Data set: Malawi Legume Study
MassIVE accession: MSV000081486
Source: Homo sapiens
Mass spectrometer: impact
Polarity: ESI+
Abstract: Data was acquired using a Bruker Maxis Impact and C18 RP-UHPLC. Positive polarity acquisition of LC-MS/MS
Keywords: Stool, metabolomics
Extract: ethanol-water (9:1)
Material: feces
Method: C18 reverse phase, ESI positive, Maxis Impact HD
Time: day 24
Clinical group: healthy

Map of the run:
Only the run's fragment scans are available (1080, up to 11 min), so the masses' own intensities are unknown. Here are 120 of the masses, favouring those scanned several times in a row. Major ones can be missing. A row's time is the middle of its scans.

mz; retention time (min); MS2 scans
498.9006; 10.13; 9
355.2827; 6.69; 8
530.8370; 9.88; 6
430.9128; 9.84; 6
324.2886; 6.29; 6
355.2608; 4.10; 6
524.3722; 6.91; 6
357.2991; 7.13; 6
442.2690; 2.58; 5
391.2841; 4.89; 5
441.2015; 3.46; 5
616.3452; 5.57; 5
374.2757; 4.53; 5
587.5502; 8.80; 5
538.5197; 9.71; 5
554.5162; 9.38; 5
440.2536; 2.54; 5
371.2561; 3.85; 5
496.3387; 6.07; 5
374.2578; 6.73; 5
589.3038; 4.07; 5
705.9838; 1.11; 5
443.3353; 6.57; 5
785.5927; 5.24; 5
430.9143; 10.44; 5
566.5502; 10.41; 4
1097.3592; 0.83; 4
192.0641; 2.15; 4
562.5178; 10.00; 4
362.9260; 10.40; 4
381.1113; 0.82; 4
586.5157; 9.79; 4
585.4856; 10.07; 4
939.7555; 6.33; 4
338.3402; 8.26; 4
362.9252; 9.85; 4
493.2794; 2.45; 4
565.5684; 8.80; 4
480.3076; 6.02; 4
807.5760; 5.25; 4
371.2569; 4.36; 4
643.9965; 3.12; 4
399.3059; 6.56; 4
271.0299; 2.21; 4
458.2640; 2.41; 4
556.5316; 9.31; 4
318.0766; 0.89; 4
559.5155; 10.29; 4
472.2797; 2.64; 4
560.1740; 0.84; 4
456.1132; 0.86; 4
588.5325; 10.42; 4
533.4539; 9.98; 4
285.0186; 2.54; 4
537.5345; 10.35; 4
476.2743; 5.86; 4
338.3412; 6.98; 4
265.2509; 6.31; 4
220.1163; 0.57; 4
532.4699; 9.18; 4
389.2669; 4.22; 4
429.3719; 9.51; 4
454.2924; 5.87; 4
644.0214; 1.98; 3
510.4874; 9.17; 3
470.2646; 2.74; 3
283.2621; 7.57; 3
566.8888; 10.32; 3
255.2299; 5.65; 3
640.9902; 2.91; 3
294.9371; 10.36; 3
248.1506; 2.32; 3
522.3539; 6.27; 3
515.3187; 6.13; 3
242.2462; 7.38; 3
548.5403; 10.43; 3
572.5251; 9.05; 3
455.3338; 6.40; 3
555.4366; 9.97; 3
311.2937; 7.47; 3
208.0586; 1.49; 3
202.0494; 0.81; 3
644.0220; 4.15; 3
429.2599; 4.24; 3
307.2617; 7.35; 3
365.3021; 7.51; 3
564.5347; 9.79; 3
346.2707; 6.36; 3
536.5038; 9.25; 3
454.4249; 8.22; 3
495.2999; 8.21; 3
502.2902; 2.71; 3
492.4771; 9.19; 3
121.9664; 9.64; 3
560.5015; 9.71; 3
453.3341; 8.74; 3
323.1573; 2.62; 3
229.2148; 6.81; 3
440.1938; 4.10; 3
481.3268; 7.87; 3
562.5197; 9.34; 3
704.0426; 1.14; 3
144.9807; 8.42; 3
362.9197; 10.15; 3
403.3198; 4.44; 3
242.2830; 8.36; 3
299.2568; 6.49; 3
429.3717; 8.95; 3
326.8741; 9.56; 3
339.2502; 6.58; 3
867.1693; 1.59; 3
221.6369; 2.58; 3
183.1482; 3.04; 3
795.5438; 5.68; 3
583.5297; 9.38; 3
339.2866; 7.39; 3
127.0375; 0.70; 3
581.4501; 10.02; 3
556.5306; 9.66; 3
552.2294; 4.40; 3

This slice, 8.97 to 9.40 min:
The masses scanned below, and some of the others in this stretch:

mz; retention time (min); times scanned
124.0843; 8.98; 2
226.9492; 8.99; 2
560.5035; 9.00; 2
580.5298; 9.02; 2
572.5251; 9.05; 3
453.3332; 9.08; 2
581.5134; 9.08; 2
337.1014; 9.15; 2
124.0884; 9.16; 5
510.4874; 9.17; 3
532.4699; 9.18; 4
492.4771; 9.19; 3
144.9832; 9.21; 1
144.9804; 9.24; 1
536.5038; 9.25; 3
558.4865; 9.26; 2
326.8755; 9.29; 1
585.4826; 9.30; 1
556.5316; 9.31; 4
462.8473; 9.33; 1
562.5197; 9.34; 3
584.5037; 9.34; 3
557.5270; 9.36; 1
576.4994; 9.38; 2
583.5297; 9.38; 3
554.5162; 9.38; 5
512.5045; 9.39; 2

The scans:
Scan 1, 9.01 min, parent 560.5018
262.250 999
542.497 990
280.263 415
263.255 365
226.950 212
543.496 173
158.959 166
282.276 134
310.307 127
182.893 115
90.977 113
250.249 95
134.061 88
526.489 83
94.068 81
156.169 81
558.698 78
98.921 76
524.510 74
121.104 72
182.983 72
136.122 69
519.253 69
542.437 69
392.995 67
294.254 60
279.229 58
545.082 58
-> Likely formula C36H65NO3 ([M+H]+, ion C36H66NO3+). Confidence 0.83.
Peaks:
542.497 C36H64NO2+ (H2O lost)
310.307 C20H40NO+
282.276 C18H36NO+
280.263 C18H34NO+
279.229 C18H31O2+
262.250 C18H32N+
250.249 C17H32N+
134.061 C8H8NO+

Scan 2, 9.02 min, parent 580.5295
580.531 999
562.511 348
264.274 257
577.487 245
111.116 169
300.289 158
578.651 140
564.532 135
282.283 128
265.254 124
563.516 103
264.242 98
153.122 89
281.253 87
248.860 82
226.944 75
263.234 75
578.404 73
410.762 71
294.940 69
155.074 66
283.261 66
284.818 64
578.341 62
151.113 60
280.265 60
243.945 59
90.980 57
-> The ion is C36H70NO4+. This scan alone may not settle the call.

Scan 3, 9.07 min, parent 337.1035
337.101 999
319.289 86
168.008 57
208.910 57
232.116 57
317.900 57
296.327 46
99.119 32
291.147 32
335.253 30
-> Best ion formula, uncertain: C18H18NaO5+. This scan alone may not settle the call.

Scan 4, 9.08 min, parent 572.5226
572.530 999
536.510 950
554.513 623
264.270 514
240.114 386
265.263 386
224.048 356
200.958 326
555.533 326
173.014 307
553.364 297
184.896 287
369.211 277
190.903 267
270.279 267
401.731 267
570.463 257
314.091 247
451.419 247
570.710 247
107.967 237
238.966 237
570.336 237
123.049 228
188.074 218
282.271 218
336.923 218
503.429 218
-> Best ion formula, uncertain: C34H70NO5+. Some main peaks are unassigned, so the spectrum may be mixed.

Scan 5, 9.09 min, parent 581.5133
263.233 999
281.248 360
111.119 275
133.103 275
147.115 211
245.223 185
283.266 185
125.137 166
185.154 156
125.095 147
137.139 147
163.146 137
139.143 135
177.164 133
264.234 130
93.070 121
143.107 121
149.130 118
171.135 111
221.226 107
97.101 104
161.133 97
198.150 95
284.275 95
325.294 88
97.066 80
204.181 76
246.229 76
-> Best ion formula, uncertain: C36H69O5+. Some main peaks are unassigned, so the spectrum may be mixed.

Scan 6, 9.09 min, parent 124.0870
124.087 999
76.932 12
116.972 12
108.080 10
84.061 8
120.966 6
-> Best ion formula, uncertain: C6H10N3+. This scan alone may not settle the call.

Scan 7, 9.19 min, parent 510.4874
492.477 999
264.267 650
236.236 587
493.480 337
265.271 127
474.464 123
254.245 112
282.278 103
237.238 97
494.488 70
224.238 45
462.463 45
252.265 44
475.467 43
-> Level 3: Cer 32:1;O2 | C32H63NO3 | [M+H]+.
Peaks:
492.477 C32H62NO2+ (H2O lost)
474.464 C32H60NO+ (2 H2O lost)
462.463 C31H60NO+ (CH4O2 lost)
282.278 C18H36NO+
264.267 C18H34N+
254.245 C16H32NO+
252.265 C17H34N+
236.236 C16H30N+
224.238 C15H30N+

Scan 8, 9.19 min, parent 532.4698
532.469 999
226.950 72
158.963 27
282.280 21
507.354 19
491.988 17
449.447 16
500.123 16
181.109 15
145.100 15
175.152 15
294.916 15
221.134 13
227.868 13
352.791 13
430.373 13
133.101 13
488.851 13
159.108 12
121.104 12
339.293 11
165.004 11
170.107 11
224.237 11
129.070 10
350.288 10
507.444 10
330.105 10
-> Elutes with scan 7, and together they fit one molecule, C32H63NO3, as [M+H]+ there and [M+Na]+ here. So this ion is probably C32H63NNaO3+.

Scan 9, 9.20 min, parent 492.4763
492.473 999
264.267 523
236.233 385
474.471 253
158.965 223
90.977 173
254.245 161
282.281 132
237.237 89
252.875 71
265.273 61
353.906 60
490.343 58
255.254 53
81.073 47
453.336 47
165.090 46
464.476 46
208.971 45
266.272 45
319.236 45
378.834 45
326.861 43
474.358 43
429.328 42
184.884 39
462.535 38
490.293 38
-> Appears at about the same time as scan 7, and together they fit one molecule, C32H63NO3, as [M+H]+ there and [M+H-H2O]+ here. The ion is then C32H62NO2+.
Peaks:
492.473 C32H62NO2+ (precursor)
474.471 C32H60NO+ (H2O lost)
464.476 C31H62NO+ (CO lost)
282.281 C18H36NO+
264.267 C18H34N+
254.245 C16H32NO+
165.090 C10H13O2+

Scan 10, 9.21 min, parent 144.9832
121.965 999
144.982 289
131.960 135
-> Likely inorganic or metal-containing ion. Confidence 0.80.

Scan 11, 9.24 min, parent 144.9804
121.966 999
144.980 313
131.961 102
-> Likely inorganic or metal-containing ion. Confidence 0.80.

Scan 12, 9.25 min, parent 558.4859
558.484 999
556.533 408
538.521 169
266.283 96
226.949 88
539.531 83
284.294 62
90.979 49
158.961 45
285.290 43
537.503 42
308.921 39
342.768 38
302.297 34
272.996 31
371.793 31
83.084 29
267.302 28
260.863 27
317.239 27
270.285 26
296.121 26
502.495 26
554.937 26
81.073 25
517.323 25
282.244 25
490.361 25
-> The ion is C34H65NNaO3+. Another ion of the same compound would help confirm this.

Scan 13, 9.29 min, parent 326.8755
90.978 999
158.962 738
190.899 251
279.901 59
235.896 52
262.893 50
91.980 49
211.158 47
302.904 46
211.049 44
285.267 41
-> Likely inorganic or metal-containing ion. Confidence 0.80.

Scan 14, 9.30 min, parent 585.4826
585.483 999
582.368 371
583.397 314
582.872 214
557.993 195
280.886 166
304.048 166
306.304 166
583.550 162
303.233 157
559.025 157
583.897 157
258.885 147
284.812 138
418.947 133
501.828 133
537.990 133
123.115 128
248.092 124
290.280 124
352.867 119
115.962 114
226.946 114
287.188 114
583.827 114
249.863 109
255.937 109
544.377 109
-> Best ion formula, uncertain: C38H65O4+. This scan alone may not settle the call. Some main peaks are unassigned, so the spectrum may be mixed.

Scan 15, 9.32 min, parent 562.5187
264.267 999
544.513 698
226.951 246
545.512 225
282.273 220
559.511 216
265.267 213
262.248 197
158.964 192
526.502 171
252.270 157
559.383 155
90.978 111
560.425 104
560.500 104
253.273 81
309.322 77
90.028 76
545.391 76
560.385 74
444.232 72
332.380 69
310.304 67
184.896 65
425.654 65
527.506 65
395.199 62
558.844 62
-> A weak lead: Cer 36:3;O2, C36H67NO3, [M+H]+. Confidence 0.57.
Peaks:
544.513 C36H66NO2+ (H2O lost)
526.502 C36H64NO+ (2 H2O lost)
264.267 C18H34N+
252.270 C17H34N+

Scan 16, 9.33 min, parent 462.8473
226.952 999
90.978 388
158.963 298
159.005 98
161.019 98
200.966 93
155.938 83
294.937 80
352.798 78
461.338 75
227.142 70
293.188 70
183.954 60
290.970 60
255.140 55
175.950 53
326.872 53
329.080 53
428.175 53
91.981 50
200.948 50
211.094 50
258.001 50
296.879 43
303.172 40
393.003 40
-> Likely inorganic or metal-containing ion. This scan alone may not settle the call. Confidence 0.56.

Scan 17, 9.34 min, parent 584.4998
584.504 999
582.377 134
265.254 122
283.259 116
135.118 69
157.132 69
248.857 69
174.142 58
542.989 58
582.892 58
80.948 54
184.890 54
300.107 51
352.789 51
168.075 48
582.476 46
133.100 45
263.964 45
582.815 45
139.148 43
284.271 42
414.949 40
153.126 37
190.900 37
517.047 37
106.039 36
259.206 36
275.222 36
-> Comes out with scan 15, and the two masses fit one molecule, C36H67NO3, as [M+H]+ there and [M+Na]+ here. The ion is then C36H67NNaO3+.

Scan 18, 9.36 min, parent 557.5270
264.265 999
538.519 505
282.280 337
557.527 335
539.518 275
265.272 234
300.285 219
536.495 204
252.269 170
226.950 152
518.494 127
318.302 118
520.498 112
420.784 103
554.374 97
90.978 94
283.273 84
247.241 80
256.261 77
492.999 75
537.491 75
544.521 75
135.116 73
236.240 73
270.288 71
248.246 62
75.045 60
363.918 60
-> Best ion formula, uncertain: C34H70NO4+. The selected precursor is its M+1 isotope peak. Confidence 0.61.

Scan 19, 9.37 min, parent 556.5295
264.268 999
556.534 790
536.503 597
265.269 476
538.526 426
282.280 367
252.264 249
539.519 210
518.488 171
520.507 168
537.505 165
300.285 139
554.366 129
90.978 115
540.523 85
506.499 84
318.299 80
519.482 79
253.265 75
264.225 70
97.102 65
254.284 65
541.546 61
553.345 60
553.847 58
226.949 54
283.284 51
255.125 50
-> A weak lead: Cer 34:0;O3, C34H69NO4, [M+H]+.

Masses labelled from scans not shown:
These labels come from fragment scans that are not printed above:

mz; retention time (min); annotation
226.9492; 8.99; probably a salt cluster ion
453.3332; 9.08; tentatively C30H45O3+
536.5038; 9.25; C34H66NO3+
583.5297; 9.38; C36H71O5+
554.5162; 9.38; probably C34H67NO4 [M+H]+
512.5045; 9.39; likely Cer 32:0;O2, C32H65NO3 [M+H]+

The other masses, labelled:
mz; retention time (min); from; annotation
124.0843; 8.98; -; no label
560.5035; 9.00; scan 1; probably C36H65NO3 [M+H]+
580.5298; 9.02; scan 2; probably C36H70NO4+
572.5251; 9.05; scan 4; tentatively C34H70NO5+ (the spectrum may be mixed)
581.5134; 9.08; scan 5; tentatively C36H69O5+ (the spectrum may be mixed)
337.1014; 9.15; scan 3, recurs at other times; tentatively C18H18NaO5+ (perhaps background, or a peak's tail)
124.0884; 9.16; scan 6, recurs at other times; tentatively C6H10N3+ (perhaps background, or a peak's tail)
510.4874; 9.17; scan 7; Cer 32:1;O2, C32H63NO3 [M+H]+
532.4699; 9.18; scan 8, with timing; probably [M+Na]+ of the molecule that gives 510.4874 (Cer 32:1;O2)
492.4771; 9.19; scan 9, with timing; probably [M+H-H2O]+ of the molecule that gives 510.4874 (Cer 32:1;O2)
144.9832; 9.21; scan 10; probably an inorganic or metal-containing ion
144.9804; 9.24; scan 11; probably an inorganic or metal-containing ion
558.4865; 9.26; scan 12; probably C34H65NNaO3+
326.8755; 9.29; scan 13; probably an inorganic or metal-containing ion
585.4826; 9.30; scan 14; tentatively C38H65O4+ (the spectrum may be mixed)
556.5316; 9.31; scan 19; tentatively Cer 34:0;O3, C34H69NO4 [M+H]+
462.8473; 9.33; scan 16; probably an inorganic or metal-containing ion
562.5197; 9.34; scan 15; tentatively Cer 36:3;O2, C36H67NO3 [M+H]+
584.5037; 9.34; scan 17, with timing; probably [M+Na]+ of the molecule that gives 562.5197 (tentatively Cer 36:3;O2)
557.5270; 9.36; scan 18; perhaps an isotope peak of C34H70NO4+
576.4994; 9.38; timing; probably [M+Na]+ of the molecule that gives 554.5162 (C34H67NO4)

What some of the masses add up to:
- At 9.17 min, 3 masses probably come from one molecule, Cer 32:1;O2 (C32H63NO3): 510.4874 [M+H]+, 532.4699 [M+Na]+ and 492.4771 [M+H-H2O]+.
- At 9.34 min, 2 masses probably come from one molecule, tentatively Cer 36:3;O2 (C36H67NO3): 562.5197 [M+H]+ and 584.5037 [M+Na]+.
- At 9.38 min, 2 masses probably come from one molecule, C34H67NO4: 554.5162 [M+H]+ and 576.4994 [M+Na]+.